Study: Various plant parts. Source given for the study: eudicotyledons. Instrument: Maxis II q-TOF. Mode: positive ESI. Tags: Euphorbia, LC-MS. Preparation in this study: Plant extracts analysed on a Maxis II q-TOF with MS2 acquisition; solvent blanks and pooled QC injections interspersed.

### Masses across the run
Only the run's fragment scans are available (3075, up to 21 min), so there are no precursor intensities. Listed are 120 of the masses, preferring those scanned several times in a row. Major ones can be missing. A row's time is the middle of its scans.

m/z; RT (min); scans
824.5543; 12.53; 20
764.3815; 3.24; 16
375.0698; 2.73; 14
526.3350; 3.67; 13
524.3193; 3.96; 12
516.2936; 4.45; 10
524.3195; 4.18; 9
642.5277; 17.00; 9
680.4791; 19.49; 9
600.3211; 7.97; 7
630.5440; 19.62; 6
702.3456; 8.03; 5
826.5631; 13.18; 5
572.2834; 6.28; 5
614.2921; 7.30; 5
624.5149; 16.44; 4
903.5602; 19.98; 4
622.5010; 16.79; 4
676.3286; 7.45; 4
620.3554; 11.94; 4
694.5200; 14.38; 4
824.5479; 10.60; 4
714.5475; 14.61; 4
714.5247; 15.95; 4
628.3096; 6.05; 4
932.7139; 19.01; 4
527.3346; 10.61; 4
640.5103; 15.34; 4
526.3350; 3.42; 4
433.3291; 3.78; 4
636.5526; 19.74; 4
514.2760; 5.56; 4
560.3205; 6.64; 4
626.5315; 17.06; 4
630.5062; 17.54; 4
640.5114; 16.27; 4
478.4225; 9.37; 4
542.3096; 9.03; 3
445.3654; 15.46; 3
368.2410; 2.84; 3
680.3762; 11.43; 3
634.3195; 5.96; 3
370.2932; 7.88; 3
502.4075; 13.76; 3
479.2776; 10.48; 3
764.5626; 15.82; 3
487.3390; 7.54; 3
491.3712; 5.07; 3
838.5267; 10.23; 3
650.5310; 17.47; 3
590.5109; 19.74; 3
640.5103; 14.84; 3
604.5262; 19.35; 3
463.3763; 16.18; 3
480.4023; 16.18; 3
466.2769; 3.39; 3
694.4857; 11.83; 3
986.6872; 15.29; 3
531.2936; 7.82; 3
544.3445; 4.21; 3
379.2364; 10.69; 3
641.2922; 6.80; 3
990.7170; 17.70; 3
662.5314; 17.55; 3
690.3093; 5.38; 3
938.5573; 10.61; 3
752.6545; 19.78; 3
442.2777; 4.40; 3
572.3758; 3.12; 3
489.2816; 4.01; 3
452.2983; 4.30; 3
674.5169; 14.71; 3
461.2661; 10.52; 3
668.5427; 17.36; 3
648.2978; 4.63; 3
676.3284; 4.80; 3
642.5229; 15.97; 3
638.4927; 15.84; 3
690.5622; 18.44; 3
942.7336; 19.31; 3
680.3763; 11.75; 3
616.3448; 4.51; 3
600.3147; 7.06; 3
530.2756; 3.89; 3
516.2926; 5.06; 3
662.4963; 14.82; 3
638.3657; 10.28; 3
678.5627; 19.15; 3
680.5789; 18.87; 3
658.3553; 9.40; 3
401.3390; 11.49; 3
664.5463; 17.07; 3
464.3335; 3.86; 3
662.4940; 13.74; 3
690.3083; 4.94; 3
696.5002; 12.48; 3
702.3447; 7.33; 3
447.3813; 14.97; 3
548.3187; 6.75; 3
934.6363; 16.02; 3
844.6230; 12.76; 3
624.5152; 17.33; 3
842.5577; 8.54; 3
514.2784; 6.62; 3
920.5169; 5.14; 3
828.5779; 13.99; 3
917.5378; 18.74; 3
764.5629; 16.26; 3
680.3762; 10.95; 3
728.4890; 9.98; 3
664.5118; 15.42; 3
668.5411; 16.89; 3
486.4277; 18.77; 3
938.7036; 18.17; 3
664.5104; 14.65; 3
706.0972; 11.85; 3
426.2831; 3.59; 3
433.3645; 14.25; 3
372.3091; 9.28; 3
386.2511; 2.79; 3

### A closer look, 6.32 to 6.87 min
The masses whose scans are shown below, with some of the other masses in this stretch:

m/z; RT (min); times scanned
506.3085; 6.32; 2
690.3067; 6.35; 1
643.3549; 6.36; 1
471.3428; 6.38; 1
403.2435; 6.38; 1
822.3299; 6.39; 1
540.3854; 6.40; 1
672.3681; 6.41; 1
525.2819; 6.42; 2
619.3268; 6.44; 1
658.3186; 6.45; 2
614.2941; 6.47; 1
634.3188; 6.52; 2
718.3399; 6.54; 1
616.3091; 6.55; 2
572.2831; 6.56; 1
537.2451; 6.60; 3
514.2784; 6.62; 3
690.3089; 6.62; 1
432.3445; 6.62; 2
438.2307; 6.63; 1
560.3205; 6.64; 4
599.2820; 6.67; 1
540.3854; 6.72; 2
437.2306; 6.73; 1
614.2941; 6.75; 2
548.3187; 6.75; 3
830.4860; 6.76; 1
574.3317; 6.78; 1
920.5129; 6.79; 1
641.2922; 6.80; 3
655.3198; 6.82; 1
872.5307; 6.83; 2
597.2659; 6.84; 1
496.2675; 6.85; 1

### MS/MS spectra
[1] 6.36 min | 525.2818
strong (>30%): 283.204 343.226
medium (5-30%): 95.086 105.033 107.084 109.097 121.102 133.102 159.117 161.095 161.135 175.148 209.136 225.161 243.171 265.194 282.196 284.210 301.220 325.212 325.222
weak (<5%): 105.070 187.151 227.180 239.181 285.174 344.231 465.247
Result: Ion formula C31H41O7+; adduct and structure open. Confidence 0.97.
Peak assignments:
  343.226 C22H31O3+
  325.222 C15H33O7+
  283.204 C20H27O+
  265.194 C20H25+
  227.180 C17H23+
  175.148 C13H19+
  161.095 C11H13O+
  107.084 C8H11+
  105.070 C8H9+
  105.033 C7H5O+
  95.086 C7H11+

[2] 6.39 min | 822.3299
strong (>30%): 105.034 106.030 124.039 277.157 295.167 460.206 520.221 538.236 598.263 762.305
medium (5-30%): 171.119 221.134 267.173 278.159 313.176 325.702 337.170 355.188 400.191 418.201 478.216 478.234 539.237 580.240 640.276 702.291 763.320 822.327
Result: Likely formula C43H51NO15 ([M+H]+, ion C43H52NO15+). Confidence 0.94.
Peak assignments:
  822.327 precursor
  763.320 C41H49NO13+•
  702.291 C39H44NO11+
  640.276 C34H42NO11+
  598.263 C32H40NO10+
  580.240 C28H38NO12+
  520.221 C19H38NO15+
  478.216 C25H34O9+•
  460.206 C25H32O8+•
  418.201 C26H28NO4+
  400.191 C26H26NO3+
  355.188 C22H27O4+
  295.167 C20H23O2+
  277.157 C20H21O+
  267.173 C19H23O+
  124.039 C6H6NO2+
  105.034 C7H5O+

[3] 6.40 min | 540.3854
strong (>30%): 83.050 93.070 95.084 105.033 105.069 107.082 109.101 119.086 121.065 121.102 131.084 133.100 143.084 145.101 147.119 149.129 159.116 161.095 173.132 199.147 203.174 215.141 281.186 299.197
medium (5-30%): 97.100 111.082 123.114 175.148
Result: Ion formula probably C30H54NO7+.

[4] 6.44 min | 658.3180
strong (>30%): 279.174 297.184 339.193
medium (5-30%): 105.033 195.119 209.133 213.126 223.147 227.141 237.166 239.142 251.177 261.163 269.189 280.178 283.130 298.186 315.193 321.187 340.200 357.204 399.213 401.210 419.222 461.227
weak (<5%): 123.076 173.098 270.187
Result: Likely formula C35H44O11 ([M+NH4]+, ion C35H48NO11+). Confidence 0.95.
Peak assignments:
  419.222 C27H31O4+
  401.210 C27H29O3+
  399.213 C24H31O5+
  357.204 C22H29O4+
  339.193 C22H27O3+
  315.193 C20H27O3+
  297.184 C20H25O2+
  283.130 C18H19O3+
  279.174 C20H23O+
  269.189 C19H25O+
  261.163 C20H21+
  251.177 C19H23+
  239.142 C17H19O+
  223.147 C17H19+
  213.126 C15H17O+
  209.133 C16H17+
  105.033 C7H5O+

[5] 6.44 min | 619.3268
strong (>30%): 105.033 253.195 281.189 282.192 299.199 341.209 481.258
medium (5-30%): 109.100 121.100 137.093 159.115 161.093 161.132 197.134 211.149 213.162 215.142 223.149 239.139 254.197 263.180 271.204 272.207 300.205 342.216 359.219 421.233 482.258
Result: By mass alone: 109.100 C8H13+.

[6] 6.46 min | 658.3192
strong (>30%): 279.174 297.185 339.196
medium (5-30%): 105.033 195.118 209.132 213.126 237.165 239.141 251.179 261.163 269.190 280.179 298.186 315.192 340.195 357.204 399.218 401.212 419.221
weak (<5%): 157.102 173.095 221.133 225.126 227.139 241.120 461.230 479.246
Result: Likely formula C35H44O11 ([M+NH4]+, ion C35H48NO11+). Confidence 0.95.
Peak assignments:
  479.246 C22H39O11+
  461.230 C29H33O5+
  419.221 C27H31O4+
  401.212 C27H29O3+
  357.204 C22H29O4+
  340.195 C14H30NO8+
  339.196 C22H27O3+
  297.185 C20H25O2+
  279.174 C20H23O+
  269.190 C19H25O+
  261.163 C20H21+
  251.179 C19H23+
  239.141 C17H19O+
  225.126 C16H17O+
  213.126 C15H17O+
  209.132 C16H17+
  157.102 C12H13+
  105.033 C7H5O+

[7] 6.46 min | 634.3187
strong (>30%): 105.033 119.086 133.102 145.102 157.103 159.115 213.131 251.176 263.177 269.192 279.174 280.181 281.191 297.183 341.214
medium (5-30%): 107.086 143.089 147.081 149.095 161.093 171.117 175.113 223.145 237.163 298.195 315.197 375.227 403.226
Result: Ion formula C33H48NO11+; adduct and structure open. A better scan would help confirm this.

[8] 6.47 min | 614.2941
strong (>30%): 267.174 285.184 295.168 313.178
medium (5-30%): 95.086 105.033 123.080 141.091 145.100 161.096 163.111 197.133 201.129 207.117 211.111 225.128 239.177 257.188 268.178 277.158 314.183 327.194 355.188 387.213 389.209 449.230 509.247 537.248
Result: Tentatively C=C1C(OC(C)=O)CC(=O)C(C)(C)C=CC(C)C(=O)C2(OC(C)=O)CC(C)C(OC(=O)c3ccccc3)C2C1OC(C)=O or a related isomer (C33H40O10, [M+NH4]+). Confidence 0.51. Likely class: Prenol lipids.
Peak assignments:
  537.248 C31H37O8+
  449.230 C28H33O5+
  389.209 C26H29O3+
  387.213 C23H31O5+
  355.188 C22H27O4+
  327.194 C21H27O3+
  313.178 C20H25O3+
  295.168 C20H23O2+
  285.184 C19H25O2+
  277.158 C20H21O+
  267.174 C19H23O+
  257.188 C18H25O+
  225.128 C16H17O+
  211.111 C15H15O+
  207.117 C16H15+
  197.133 C15H17+
  163.111 C11H15O+
  161.096 C11H13O+
  141.091 C8H13O2+
  123.080 C8H11O+
  105.033 C7H5O+
  95.086 C7H11+

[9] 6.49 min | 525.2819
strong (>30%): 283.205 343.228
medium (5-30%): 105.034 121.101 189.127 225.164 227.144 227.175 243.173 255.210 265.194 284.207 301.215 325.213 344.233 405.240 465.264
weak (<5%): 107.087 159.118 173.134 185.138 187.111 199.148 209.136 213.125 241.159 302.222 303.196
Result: Ion formula C31H41O7+; adduct and structure open. Confidence 0.97.
Peak assignments:
  465.264 C29H37O5+
  405.240 C27H33O3+
  343.228 C22H31O3+
  301.215 C20H29O2+
  283.205 C20H27O+
  265.194 C20H25+
  255.210 C19H27+
  243.173 C17H23O+
  227.144 C16H19O+
  225.164 C17H21+
  189.127 C13H17O+
  105.034 C7H5O+

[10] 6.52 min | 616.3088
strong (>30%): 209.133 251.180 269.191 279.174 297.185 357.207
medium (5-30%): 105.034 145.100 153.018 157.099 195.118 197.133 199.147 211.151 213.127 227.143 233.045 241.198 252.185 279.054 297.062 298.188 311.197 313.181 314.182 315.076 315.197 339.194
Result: Ion formula C33H46NO10+; adduct and structure open. Confidence 0.91.
Peak assignments:
  339.194 C22H27O3+
  313.181 C23H23N+•
  297.185 C20H25O2+
  279.174 C20H23O+
  251.180 C19H23+
  233.045 C12H9O5+
  227.143 C16H19O+
  213.127 C15H17O+
  199.147 C15H19+
  197.133 C15H17+
  153.018 C7H5O4+
  105.034 C7H5O+

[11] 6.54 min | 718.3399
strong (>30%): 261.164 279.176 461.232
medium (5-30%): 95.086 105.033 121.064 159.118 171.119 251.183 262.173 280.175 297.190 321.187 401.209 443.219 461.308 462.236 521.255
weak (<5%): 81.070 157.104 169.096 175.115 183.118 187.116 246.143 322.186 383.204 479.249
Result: Likely formula C37H48O13 ([M+NH4]+, ion C37H52NO13+). Confidence 0.96. Likely class: Prenol lipids.
Peak assignments:
  461.308 C24H45O8+
  461.232 C29H33O5+
  401.209 C27H29O3+
  297.190 C13H29O7+
  280.175 C12H26NO6+
  261.164 C20H21+
  251.183 C12H27O5+
  121.064 C8H9O+
  105.033 C7H5O+
  95.086 C7H11+
  81.070 C6H9+

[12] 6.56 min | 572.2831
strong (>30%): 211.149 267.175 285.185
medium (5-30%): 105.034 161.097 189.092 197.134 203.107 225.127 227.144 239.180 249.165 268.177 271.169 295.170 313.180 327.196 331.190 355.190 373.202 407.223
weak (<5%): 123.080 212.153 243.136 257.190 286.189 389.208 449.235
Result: Likely formula C31H38O9 ([M+NH4]+, ion C31H42NO9+). Confidence 0.99. Likely class: Prenol lipids.
Peak assignments:
  389.208 C26H29O3+
  355.190 C22H27O4+
  331.190 C20H27O4+
  327.196 C21H27O3+
  313.180 C20H25O3+
  285.185 C19H25O2+
  271.169 C18H23O2+
  267.175 C19H23O+
  257.190 C18H25O+
  243.136 C16H19O2+
  239.180 C18H23+
  227.144 C16H19O+
  225.127 C16H17O+
  211.149 C16H19+
  203.107 C13H15O2+
  189.092 C12H13O2+
  123.080 C8H11O+
  105.034 C7H5O+

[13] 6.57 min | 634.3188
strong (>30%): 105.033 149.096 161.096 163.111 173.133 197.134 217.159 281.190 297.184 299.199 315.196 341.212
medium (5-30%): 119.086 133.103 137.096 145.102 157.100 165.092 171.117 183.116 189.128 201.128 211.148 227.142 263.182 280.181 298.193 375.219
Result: Ion formula C33H48NO11+; adduct and structure open. Confidence 1.00.
Peak assignments:
  375.219 C25H29NO2+•
  341.212 C22H29O3+
  315.196 C20H27O3+
  299.199 C20H27O2+
  298.193 C20H26O2+•
  297.184 C20H25O2+
  281.190 C20H25O+
  280.181 C20H24O+•
  227.142 C16H19O+
  211.148 C16H19+
  189.128 C13H17O+
  183.116 C14H15+
  171.117 C13H15+
  163.111 C11H15O+
  161.096 C11H13O+
  149.096 C10H13O+
  137.096 C9H13O+
  119.086 C9H11+
  105.033 C7H5O+

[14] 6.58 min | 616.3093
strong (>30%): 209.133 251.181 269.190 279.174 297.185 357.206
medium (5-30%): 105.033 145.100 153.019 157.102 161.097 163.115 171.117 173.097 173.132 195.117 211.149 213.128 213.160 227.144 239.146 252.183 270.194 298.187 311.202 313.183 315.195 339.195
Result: Likely formula C33H42O10 ([M+NH4]+, ion C33H46NO10+). Confidence 0.90.
Peak assignments:
  357.206 C22H29O4+
  339.195 C22H27O3+
  315.195 C20H27O3+
  313.183 C13H29O8+
  311.202 C21H27O2+
  297.185 C20H25O2+
  279.174 C20H23O+
  269.190 C19H25O+
  227.144 C16H19O+
  213.128 C15H17O+
  211.149 C16H19+
  209.133 C16H17+
  195.117 C15H15+
  173.132 C13H17+
  171.117 C13H15+
  157.102 C12H13+
  153.019 C7H5O4+
  105.033 C7H5O+

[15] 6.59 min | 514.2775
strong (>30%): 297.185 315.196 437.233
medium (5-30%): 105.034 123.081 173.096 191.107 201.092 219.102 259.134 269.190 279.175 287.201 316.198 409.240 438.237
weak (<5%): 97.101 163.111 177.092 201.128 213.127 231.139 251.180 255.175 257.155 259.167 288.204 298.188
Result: Likely formula C29H36O7 ([M+NH4]+, ion C29H40NO7+). Confidence 0.97.
Peak assignments:
  437.233 C27H33O5+
  315.196 C20H27O3+
  297.185 C20H25O2+
  287.201 C19H27O2+
  279.175 C20H23O+
  269.190 C19H25O+
  259.134 C16H19O3+
  219.102 C13H15O3+
  191.107 C12H15O2+
  173.096 C12H13O+
  123.081 C8H11O+
  105.034 C7H5O+

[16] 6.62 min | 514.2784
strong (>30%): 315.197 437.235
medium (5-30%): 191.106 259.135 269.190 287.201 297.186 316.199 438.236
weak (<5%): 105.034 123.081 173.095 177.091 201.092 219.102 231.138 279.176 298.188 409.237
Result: Ion formula C29H40NO7+; adduct and structure open.

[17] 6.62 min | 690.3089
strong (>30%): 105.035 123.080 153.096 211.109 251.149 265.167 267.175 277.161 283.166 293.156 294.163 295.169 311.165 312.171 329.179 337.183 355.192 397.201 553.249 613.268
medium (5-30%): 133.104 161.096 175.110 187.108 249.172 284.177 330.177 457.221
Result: Ion formula C35H48NO13+; adduct and structure open. Confidence 0.92.
Peak assignments:
  613.268 C29H43NO13+•
  553.249 C27H39NO11+•
  457.221 C26H33O7+
  397.201 C24H29O5+
  337.183 C15H29O8+
  329.179 C13H29O9+
  312.171 C20H24O3+•
  311.165 C20H23O3+
  295.169 C20H23O2+
  284.177 C19H24O2+•
  267.175 C19H23O+
  265.167 C15H23NO3+•
  251.149 C11H23O6+
  249.172 C15H23NO2+•
  161.096 C11H13O+
  123.080 C8H11O+

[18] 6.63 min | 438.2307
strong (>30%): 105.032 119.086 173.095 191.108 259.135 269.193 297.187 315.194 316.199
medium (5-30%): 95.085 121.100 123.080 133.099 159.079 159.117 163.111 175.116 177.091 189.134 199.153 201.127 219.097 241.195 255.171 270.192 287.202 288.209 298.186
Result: By mass alone: 119.086 C9H11+, 95.085 C7H11+.

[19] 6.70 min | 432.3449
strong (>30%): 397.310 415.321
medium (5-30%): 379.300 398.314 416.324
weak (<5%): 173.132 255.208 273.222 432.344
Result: Ion formula C27H46NO3+; adduct and structure open. Confidence 1.00. Likely class: Steroids and steroid derivatives.
Peak assignments:
  432.344 precursor
  415.321 C27H43O3+
  397.310 C27H41O2+
  379.300 C27H39O+

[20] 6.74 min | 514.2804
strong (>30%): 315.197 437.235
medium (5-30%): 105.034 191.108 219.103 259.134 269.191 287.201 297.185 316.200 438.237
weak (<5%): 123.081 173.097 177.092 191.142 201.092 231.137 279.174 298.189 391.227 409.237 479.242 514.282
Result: Ion formula C29H40NO7+; adduct and structure open.

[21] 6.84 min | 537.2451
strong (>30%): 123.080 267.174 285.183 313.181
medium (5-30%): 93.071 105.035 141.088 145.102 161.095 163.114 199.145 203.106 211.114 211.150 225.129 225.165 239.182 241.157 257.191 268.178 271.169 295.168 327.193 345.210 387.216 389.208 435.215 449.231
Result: This mass peaks at the same time as that of scan 12, and the two masses fit one molecule, C31H38O9, as [M+NH4]+ there and [M+H-H2O]+ here. So this ion is probably C31H37O8+.
Peak assignments:
  449.231 C28H33O5+
  435.215 C27H31O5+
  389.208 C26H29O3+
  387.216 C23H31O5+
  327.193 C21H27O3+
  313.181 C20H25O3+
  295.168 C20H23O2+
  285.183 C19H25O2+
  271.169 C18H23O2+
  267.174 C19H23O+
  241.157 C17H21O+
  203.106 C13H15O2+
  161.095 C11H13O+
  123.080 C8H11O+
  93.071 C7H9+

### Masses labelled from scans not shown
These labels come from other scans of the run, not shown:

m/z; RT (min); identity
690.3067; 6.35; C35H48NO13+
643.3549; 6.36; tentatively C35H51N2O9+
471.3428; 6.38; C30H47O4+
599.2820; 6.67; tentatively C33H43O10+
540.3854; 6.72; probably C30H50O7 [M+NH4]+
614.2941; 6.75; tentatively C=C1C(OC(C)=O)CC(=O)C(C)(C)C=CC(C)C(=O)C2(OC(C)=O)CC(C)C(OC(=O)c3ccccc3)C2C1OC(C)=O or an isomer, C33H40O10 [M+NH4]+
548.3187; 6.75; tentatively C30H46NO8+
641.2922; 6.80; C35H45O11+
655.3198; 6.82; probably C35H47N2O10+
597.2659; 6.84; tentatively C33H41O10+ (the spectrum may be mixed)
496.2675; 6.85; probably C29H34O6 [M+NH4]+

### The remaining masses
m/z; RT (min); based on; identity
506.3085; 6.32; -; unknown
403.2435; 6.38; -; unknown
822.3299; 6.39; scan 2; probably C43H51NO15 [M+H]+
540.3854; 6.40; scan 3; tentatively C30H54NO7+
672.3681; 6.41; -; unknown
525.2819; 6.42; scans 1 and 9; C31H41O7+
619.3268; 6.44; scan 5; unknown
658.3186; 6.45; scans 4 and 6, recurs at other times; probably C35H44O11 [M+NH4]+ (perhaps background, or a peak's tail)
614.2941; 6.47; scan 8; tentatively C=C1C(OC(C)=O)CC(=O)C(C)(C)C=CC(C)C(=O)C2(OC(C)=O)CC(C)C(OC(=O)c3ccccc3)C2C1OC(C)=O or an isomer, C33H40O10 [M+NH4]+
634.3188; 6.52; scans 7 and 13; probably C33H48NO11+
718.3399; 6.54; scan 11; probably C37H48O13 [M+NH4]+
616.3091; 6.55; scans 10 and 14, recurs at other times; probably C33H42O10 [M+NH4]+ (perhaps background, or a peak's tail)
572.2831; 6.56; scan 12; probably C31H38O9 [M+NH4]+
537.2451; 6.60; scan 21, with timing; probably [M+H-H2O]+ of the molecule that gives 572.2831 (C31H38O9)
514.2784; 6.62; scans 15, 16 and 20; probably C29H36O7 [M+NH4]+
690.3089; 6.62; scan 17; C35H48NO13+
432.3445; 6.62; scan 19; C27H46NO3+
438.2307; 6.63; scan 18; unknown
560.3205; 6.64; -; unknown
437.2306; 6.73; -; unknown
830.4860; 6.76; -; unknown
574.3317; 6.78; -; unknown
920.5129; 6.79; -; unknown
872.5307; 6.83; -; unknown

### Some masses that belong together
- At 6.56 min, 2 masses probably come from one molecule, C31H38O9: 572.2831 [M+NH4]+ and 537.2451 [M+H-H2O]+.